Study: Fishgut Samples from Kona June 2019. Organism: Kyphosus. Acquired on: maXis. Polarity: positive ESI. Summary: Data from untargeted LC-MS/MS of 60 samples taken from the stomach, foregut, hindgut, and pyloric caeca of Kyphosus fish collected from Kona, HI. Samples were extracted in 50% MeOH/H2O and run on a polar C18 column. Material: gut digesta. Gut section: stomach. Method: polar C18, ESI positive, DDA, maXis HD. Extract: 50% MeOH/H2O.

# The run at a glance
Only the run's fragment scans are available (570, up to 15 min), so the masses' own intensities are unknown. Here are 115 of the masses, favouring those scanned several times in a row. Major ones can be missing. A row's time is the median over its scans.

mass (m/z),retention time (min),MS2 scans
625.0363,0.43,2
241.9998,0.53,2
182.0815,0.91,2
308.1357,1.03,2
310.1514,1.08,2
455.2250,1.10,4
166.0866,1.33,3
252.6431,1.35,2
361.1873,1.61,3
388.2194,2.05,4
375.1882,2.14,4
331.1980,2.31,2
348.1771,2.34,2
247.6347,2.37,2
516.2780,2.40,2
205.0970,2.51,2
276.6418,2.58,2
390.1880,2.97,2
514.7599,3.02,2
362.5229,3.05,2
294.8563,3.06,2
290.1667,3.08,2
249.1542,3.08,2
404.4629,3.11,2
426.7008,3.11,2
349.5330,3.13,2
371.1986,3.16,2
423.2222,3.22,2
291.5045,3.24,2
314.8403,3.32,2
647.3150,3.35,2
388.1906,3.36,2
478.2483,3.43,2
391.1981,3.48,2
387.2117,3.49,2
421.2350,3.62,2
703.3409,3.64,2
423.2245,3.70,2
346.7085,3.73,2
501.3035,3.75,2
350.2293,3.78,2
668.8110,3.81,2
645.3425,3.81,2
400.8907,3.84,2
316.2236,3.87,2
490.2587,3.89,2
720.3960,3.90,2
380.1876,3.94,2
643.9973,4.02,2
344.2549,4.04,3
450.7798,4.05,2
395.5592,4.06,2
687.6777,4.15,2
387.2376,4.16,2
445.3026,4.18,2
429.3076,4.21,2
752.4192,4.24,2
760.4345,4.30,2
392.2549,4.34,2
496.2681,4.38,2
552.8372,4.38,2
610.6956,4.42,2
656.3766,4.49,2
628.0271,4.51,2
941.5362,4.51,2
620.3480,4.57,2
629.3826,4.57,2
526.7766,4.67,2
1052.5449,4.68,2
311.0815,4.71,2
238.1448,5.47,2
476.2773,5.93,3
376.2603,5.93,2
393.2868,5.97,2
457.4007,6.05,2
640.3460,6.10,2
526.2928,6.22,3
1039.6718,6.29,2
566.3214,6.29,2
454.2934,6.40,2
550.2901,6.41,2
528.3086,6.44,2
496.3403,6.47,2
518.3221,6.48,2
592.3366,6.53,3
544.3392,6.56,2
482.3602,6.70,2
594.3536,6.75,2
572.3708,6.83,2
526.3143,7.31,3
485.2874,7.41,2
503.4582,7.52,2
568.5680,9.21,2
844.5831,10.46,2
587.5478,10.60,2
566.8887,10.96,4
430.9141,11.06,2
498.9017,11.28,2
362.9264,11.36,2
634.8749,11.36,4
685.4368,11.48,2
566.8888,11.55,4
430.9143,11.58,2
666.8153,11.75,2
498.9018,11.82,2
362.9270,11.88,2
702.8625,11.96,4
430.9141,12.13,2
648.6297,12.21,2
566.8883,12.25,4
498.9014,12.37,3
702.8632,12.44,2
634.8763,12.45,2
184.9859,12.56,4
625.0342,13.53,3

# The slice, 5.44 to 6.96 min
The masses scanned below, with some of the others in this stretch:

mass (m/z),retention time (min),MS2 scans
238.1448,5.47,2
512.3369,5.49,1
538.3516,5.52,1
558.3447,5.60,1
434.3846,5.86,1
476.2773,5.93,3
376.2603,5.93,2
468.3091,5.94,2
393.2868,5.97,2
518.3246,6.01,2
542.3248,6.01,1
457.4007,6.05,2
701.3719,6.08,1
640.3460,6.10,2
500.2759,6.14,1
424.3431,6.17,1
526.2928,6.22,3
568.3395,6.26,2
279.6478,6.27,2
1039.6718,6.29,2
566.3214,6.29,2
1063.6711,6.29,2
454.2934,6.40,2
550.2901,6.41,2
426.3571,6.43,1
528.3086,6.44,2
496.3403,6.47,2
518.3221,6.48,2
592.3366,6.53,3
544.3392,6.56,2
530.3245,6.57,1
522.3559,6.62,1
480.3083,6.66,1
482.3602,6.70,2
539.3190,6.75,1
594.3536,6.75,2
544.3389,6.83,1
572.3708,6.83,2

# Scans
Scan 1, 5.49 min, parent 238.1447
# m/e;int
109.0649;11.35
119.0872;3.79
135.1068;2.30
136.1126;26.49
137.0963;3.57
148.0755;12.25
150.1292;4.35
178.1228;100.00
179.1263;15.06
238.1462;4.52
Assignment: Likely formula C13H19NO3 ([M+H]+, ion C13H20NO3+). Confidence 0.86.
Fragment ions:
- m/z 238.1462 C13H20NO3+ precursor
- m/z 178.1228 C11H16NO+
- m/z 148.0755 C9H10NO+
- m/z 136.1126 C9H14N+
- m/z 109.0649 C7H9O+

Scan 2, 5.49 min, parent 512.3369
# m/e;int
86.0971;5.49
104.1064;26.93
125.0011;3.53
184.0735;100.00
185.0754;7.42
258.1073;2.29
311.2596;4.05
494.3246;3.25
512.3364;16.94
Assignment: A weak lead: LPC 16:0;O, C24H50NO8P, [M+H]+. Confidence 0.97.
Fragment ions:
- m/z 512.3364 C24H51NO8P+ precursor
- m/z 311.2596 C19H35O3+
- m/z 184.0735 C5H15NO4P+
- m/z 104.1064 C5H14NO+
- m/z 86.0971 C5H12N+

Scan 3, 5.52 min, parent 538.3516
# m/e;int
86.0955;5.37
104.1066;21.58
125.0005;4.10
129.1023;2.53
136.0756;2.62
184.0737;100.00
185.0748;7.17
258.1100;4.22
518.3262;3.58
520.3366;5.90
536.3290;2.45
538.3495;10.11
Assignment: Probably LPC 18:1;O, C26H52NO8P, as [M+H]+. Confidence 0.89.
Fragment ions:
- m/z 538.3495 C26H53NO8P+ precursor
- m/z 258.1100 C8H21NO6P+
- m/z 184.0737 C5H15NO4P+
- m/z 125.0005 C2H6O4P+
- m/z 104.1066 C5H14NO+

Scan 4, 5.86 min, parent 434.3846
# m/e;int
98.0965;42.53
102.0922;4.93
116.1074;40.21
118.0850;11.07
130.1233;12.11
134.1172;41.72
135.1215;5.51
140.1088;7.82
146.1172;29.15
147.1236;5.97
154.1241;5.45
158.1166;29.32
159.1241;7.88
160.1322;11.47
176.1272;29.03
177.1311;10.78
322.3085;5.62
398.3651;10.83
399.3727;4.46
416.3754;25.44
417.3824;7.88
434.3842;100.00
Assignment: Likely formula C24H51NO5 ([M+H]+, ion C24H52NO5+). Confidence 0.76.
Fragment ions:
- m/z 434.3842 C24H52NO5+ precursor
- m/z 416.3754 C24H50NO4+
- m/z 398.3651 C24H48NO3+
- m/z 146.1172 C7H16NO2+
- m/z 134.1172 C6H16NO2+
- m/z 130.1233 C7H16NO+
- m/z 116.1074 C6H14NO+
- m/z 102.0922 C5H12NO+
- m/z 98.0965 C6H12N+

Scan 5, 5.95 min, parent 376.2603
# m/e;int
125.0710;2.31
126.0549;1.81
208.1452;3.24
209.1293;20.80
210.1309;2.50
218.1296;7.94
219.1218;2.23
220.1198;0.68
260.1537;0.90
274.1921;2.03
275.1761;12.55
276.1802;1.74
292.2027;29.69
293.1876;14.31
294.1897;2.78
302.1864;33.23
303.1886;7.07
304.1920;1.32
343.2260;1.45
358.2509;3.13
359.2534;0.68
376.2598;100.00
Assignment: Likely CC(C)(C)C(=O)Nc1cc(NC(=O)C(C)(C)C)cc(NC(=O)C(C)(C)C)c1 (C21H33N3O3, [M+H]+). Confidence 0.70. Likely class: Benzene and substituted derivatives.
Structure candidates for C21H33N3O3 [M+H]+, most likely first:
- CC(C)(C)C(=O)Nc1cc(NC(=O)C(C)(C)C)cc(NC(=O)C(C)(C)C)c1 (0.70)
- none of these (0.30)
Fragment ions:
- m/z 376.2598 C21H34N3O3+ precursor
- m/z 358.2509 C21H32N3O2+
- m/z 302.1864 C17H24N3O2+
- m/z 293.1876 C16H25N2O3+
- m/z 292.2027 C16H26N3O2+ (*Nc1cc(NC(=O)C(C)(C)C)cc(NC(=O)C(C)(C)C)c1)
- m/z 275.1761 C16H23N2O2+ (*c1cc(NC(=O)C(C)(C)C)cc(NC(=O)C(C)(C)C)c1)
- m/z 274.1921 C16H24N3O+
- m/z 218.1296 C12H16N3O+
- m/z 209.1293 C11H17N2O2+
- m/z 208.1452 C11H18N3O+
- m/z 126.0549 C6H8NO2+
- m/z 125.0710 C6H9N2O+

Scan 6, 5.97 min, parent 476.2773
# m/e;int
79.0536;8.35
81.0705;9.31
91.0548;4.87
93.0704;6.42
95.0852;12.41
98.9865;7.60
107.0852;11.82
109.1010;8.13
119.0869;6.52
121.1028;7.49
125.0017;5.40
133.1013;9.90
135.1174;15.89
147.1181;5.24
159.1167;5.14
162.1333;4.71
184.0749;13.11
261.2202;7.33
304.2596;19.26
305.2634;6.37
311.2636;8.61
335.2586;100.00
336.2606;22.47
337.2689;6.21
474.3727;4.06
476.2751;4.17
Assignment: The ion is C23H43NO7P+. Confidence 1.00. Likely class: Glycerophospholipids.
Fragment ions:
- m/z 476.2751 C23H43NO7P+ precursor
- m/z 335.2586 C21H35O3+
- m/z 261.2202 C18H29O+
- m/z 184.0749 C12H10NO+
- m/z 159.1167 C12H15+
- m/z 135.1174 C10H15+
- m/z 133.1013 C10H13+
- m/z 109.1010 C8H13+
- m/z 107.0852 C8H11+
- m/z 95.0852 C7H11+
- m/z 93.0704 C7H9+
- m/z 91.0548 C7H7+
- m/z 81.0705 C6H9+
- m/z 79.0536 C6H7+

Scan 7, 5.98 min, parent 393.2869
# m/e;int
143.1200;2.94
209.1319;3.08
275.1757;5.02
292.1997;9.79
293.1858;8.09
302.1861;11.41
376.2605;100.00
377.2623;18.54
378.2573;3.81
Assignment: Appears at about the same time as scan 5, and the two masses fit one molecule, C21H33N3O3, as [M+H]+ there and [M+NH4]+ here. [M+NH4]+ of C21H33N3O3; best candidate, uncertain: CC(C)(C)C(=O)Nc1cc(NC(=O)C(C)(C)C)cc(NC(=O)C(C)(C)C)c1. Confidence 0.67.
Structure candidates for C21H33N3O3 [M+NH4]+, most likely first:
- CC(C)(C)C(=O)Nc1cc(NC(=O)C(C)(C)C)cc(NC(=O)C(C)(C)C)c1 (0.67)
- N-[3,5-bis(2-methylbutanoylamino)phenyl]-2-methylbutanamide, CCC(C)C(=O)Nc1cc(NC(=O)C(C)CC)cc(NC(=O)C(C)CC)c1 (0.05)
- none of these (0.28)
Fragment ions:
- m/z 376.2605 C21H34N3O3+
- m/z 293.1858 C16H25N2O3+
- m/z 275.1757 C16H23N2O2+

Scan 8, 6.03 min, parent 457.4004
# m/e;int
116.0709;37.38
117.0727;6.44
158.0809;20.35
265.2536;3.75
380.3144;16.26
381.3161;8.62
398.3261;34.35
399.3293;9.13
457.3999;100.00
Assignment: Mass differences fit C3H9N to 398.3261. Candidate ion formulas, none certain: C26H53N2O4+, score 0.63. Top candidate: [M+H]+ of C26H52N2O4. Under C26H53N2O4+: fragment formulas: 398.3261 C23H44NO4+, 380.3144 C23H42NO3+, 265.2536 C18H33O+, 158.0809 C7H12NO3+, 116.0709 C5H10NO2+.

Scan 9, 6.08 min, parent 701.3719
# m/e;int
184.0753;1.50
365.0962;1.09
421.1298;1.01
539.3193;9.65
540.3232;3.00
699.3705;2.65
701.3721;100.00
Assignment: Mass differences fit C6H10O5 to 539.3193. Candidate ion formulas, none certain: C30H57N2O16+, score 0.18.

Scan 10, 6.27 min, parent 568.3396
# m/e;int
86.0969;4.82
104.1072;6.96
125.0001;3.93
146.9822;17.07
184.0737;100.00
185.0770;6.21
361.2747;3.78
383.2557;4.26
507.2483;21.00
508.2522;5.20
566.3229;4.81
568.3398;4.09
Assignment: Probably LPC 22:6, C30H50NO7P, as [M+H]+. Confidence 0.81.
Fragment ions:
- m/z 568.3398 C30H51NO7P+ precursor
- m/z 383.2557 C18H40O6P+
- m/z 184.0737 C5H15NO4P+
- m/z 104.1072 C5H14NO+
- m/z 86.0969 C5H12N+

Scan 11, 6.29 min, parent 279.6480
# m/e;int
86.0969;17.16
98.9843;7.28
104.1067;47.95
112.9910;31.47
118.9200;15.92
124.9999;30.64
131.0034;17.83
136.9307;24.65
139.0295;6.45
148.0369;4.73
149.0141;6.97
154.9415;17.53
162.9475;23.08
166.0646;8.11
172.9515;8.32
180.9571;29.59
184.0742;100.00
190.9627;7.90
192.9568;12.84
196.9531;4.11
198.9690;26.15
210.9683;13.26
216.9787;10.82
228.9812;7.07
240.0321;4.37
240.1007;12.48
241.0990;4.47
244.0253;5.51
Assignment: Not annotated.

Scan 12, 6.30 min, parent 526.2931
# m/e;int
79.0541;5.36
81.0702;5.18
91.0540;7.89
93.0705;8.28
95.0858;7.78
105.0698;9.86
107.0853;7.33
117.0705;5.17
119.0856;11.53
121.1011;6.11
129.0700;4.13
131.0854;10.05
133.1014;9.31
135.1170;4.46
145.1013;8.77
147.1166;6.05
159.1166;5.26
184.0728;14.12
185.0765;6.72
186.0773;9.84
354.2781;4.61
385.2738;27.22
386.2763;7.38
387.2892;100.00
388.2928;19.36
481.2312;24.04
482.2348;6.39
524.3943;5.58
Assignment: Best ion formula, uncertain: C27H45NO7P+. Confidence 0.84. Likely class: Glycerophospholipids.
Fragment ions:
- m/z 387.2892 C25H39O3+
- m/z 385.2738 C25H37O3+
- m/z 186.0773 C8H12NO4+
- m/z 184.0728 C5H15NO4P+
- m/z 159.1166 C12H15+
- m/z 147.1166 C11H15+
- m/z 145.1013 C11H13+
- m/z 135.1170 C10H15+
- m/z 133.1014 C10H13+
- m/z 131.0854 C10H11+
- m/z 129.0700 C10H9+
- m/z 121.1011 C9H13+
- m/z 119.0856 C9H11+
- m/z 117.0705 C9H9+
- m/z 107.0853 C8H11+
- m/z 105.0698 C8H9+
- m/z 95.0858 C7H11+
- m/z 93.0705 C7H9+
- m/z 91.0540 C7H7+
- m/z 81.0702 C6H9+
- m/z 79.0541 C6H7+

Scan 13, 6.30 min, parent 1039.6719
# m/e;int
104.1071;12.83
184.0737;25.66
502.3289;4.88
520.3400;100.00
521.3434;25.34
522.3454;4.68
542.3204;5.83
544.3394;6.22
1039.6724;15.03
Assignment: Best ion formula, uncertain: C52H101N2O14P2+. This scan alone may not settle the call. Some main peaks are unassigned, so the spectrum may be mixed.

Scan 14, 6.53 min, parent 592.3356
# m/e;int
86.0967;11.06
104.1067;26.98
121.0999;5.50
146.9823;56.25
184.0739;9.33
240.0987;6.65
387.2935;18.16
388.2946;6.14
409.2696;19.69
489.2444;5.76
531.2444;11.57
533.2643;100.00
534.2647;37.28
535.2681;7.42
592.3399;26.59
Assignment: A weak lead: LPC 22:5, C30H52NO7P, [M+Na]+. Confidence 0.55.
Fragment ions:
- m/z 592.3399 C30H52NNaO7P+ precursor
- m/z 533.2643 C27H43NaO7P+
- m/z 387.2935 C28H37N+•
- m/z 146.9823 C2H5NaO4P+
- m/z 104.1067 C5H14NO+
- m/z 86.0967 C5H12N+

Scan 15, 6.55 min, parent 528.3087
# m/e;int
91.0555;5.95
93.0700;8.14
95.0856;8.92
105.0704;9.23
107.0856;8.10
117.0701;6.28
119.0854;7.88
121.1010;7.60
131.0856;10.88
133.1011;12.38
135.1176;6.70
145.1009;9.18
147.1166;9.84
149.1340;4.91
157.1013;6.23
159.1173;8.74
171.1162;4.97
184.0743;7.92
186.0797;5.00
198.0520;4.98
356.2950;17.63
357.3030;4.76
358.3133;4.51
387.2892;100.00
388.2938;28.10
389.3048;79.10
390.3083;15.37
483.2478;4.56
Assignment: The ion is C27H47NO7P+. Confidence 0.97. Likely class: Glycerophospholipids.
Fragment ions:
- m/z 389.3048 C25H41O3+
- m/z 387.2892 C25H39O3+
- m/z 356.2950 C24H38NO+
- m/z 198.0520 C5H13NO5P+
- m/z 184.0743 C5H15NO4P+
- m/z 171.1162 C13H15+
- m/z 159.1173 C12H15+
- m/z 157.1013 C12H13+
- m/z 147.1166 C11H15+
- m/z 145.1009 C11H13+
- m/z 135.1176 C10H15+
- m/z 133.1011 C10H13+
- m/z 131.0856 C10H11+
- m/z 121.1010 C9H13+
- m/z 119.0854 C9H11+
- m/z 117.0701 C9H9+
- m/z 107.0856 C8H11+
- m/z 105.0704 C8H9+
- m/z 95.0856 C7H11+
- m/z 93.0700 C7H9+

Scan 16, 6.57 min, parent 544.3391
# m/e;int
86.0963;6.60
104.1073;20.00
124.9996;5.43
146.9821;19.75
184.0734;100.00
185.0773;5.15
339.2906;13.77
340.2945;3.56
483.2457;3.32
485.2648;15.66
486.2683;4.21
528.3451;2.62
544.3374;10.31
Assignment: The ion is C26H52NNaO7P+. Confidence 0.95. Likely class: Glycerophospholipids.
Fragment ions:
- m/z 544.3374 C26H52NNaO7P+ precursor
- m/z 485.2648 C23H43NaO7P+
- m/z 339.2906 C21H39O3+
- m/z 146.9821 C2H5NaO4P+
- m/z 104.1073 C5H14NO+
- m/z 86.0963 C5H12N+

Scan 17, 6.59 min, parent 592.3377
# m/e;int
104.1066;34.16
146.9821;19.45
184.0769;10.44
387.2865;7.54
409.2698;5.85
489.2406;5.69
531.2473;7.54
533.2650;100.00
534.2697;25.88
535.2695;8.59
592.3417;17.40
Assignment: A weak lead: LPC 22:5, C30H52NO7P, [M+Na]+. Confidence 0.55.
Fragment ions:
- m/z 592.3417 C30H52NNaO7P+ precursor
- m/z 533.2650 C27H43NaO7P+
- m/z 387.2865 C23H40NaO3+
- m/z 184.0769 C12H10NO+
- m/z 146.9821 C2H5NaO4P+
- m/z 104.1066 C5H14NO+

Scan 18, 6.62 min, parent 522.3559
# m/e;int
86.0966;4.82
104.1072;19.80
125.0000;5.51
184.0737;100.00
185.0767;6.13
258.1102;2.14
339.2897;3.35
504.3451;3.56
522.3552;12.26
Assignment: Level 3: LPC 18:1 | C26H52NO7P | [M+H]+.
Fragment ions:
- m/z 522.3552 C26H53NO7P+ precursor
- m/z 184.0737 C5H15NO4P+
- m/z 125.0000 C2H6O4P+
- m/z 104.1072 C5H14NO+
- m/z 86.0966 C5H12N+

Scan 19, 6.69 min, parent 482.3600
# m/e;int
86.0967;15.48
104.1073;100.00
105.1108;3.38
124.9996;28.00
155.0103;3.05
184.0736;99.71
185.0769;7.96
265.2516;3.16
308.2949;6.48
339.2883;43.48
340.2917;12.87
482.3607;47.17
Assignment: Probably LPC O-16:0, C24H52NO6P, as [M+H]+. Confidence 0.75.
Fragment ions:
- m/z 482.3607 C24H53NO6P+ precursor
- m/z 339.2883 C21H39O3+
- m/z 184.0736 C5H15NO4P+
- m/z 124.9996 C2H6O4P+
- m/z 104.1073 C5H14NO+
- m/z 86.0967 C5H12N+

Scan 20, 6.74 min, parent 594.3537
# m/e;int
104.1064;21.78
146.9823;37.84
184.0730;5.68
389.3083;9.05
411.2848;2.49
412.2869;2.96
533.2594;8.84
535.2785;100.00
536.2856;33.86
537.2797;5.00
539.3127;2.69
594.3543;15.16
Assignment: A weak lead: LPC 22:4, C30H54NO7P, [M+Na]+. Confidence 0.53.
Fragment ions:
- m/z 594.3543 C30H54NNaO7P+ precursor
- m/z 536.2856 C27H46NaO7P+•
- m/z 535.2785 C27H45NaO7P+
- m/z 146.9823 C2H5NaO4P+
- m/z 104.1064 C5H14NO+

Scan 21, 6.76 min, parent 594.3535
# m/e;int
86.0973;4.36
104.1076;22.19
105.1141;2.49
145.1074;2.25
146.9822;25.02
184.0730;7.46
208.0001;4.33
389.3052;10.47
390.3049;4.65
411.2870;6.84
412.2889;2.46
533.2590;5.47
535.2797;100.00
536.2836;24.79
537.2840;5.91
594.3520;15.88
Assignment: A weak lead: LPC 22:4, C30H54NO7P, [M+Na]+. Confidence 0.53.
Fragment ions:
- m/z 594.3520 C30H54NNaO7P+ precursor
- m/z 535.2797 C27H45NaO7P+
- m/z 146.9822 C2H5NaO4P+
- m/z 104.1076 C5H14NO+
- m/z 86.0973 C5H12N+

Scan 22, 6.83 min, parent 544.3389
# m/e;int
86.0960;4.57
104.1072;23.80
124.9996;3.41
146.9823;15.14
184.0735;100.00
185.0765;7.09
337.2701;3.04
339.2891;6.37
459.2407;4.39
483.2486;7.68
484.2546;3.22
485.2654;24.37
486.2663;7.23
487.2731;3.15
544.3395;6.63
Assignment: The ion is C26H52NNaO7P+. Confidence 0.95. Likely class: Glycerophospholipids.
Fragment ions:
- m/z 544.3395 C26H52NNaO7P+ precursor
- m/z 485.2654 C23H43NaO7P+
- m/z 146.9823 C2H5NaO4P+
- m/z 104.1072 C5H14NO+
- m/z 86.0960 C5H12N+

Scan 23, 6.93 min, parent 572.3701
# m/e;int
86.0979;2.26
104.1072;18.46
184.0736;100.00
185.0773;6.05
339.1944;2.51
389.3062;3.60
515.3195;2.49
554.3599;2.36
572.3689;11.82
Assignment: Comes out with scan 20, and the two masses fit one molecule, C30H54NO7P, as [M+Na]+ there and [M+H]+ here. lysophosphatidylcholine; LPC 22:4; C30H54NO7P; [M+H]+.
Fragment ions:
- m/z 572.3689 C30H55NO7P+ precursor
- m/z 184.0736 C5H15NO4P+
- m/z 104.1072 C5H14NO+

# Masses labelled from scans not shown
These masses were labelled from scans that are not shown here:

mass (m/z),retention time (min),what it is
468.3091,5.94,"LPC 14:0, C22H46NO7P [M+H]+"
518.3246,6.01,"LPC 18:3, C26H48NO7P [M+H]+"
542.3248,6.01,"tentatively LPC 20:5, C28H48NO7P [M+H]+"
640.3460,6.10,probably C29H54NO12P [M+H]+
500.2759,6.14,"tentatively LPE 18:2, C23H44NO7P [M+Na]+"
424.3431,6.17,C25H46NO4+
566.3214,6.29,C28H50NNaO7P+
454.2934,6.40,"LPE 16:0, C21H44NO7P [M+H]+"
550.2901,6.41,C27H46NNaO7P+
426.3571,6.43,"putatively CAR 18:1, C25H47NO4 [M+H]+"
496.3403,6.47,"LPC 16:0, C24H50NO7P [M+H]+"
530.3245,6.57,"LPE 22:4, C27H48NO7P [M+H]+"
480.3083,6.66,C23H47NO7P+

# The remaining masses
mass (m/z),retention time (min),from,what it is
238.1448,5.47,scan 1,probably C13H19NO3 [M+H]+
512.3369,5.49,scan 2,"tentatively LPC 16:0;O, C24H50NO8P [M+H]+"
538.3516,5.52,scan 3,"likely LPC 18:1;O, C26H52NO8P [M+H]+"
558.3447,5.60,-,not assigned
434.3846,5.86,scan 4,probably C24H51NO5 [M+H]+
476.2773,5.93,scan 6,C23H43NO7P+
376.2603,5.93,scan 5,"likely CC(C)(C)C(=O)Nc1cc(NC(=O)C(C)(C)C)cc(NC(=O)C(C)(C)C)c1, C21H33N3O3 [M+H]+, usually a lab contaminant"
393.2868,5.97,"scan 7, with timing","probably [M+NH4]+ of the molecule that gives 376.2603 (C21H33N3O3), usually a lab contaminant"
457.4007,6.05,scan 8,not assigned
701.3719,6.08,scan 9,not assigned
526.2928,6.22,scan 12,tentatively C27H45NO7P+
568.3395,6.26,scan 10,"likely LPC 22:6, C30H50NO7P [M+H]+"
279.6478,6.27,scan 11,not assigned
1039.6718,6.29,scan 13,tentatively C52H101N2O14P2+ (the spectrum may be mixed)
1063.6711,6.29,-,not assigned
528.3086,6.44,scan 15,C27H47NO7P+
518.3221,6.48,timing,probably [M+Na]+ of the molecule that gives 496.3403 (LPC 16:0)
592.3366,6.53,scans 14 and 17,"tentatively LPC 22:5, C30H52NO7P [M+Na]+"
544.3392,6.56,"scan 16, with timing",probably [M+Na]+ of the molecule that gives 522.3559 (LPC 18:1)
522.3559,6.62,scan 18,"LPC 18:1, C26H52NO7P [M+H]+"
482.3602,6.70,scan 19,"likely LPC O-16:0, C24H52NO6P [M+H]+"
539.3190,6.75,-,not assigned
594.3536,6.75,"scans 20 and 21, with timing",probably [M+Na]+ of the molecule that gives 572.3708 (LPC 22:4)
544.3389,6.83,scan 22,C26H52NNaO7P+
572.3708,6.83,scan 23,"LPC 22:4, C30H54NO7P [M+H]+"

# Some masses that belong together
- At 5.93 min, 2 masses probably come from one molecule, likely CC(C)(C)C(=O)Nc1cc(NC(=O)C(C)(C)C)cc(NC(=O)C(C)(C)C)c1 (C21H33N3O3), usually a lab contaminant: 376.2603 [M+H]+ and 393.2868 [M+NH4]+.
- At 6.47 min, 2 masses probably come from one molecule, LPC 16:0 (C24H50NO7P): 496.3403 [M+H]+ and 518.3221 [M+Na]+.
- At 6.62 min, 2 masses probably come from one molecule, LPC 18:1 (C26H52NO7P): 522.3559 [M+H]+ and 544.3392 [M+Na]+.
- At 6.83 min, 2 masses probably come from one molecule, LPC 22:4 (C30H54NO7P): 572.3708 [M+H]+ and 594.3536 [M+Na]+.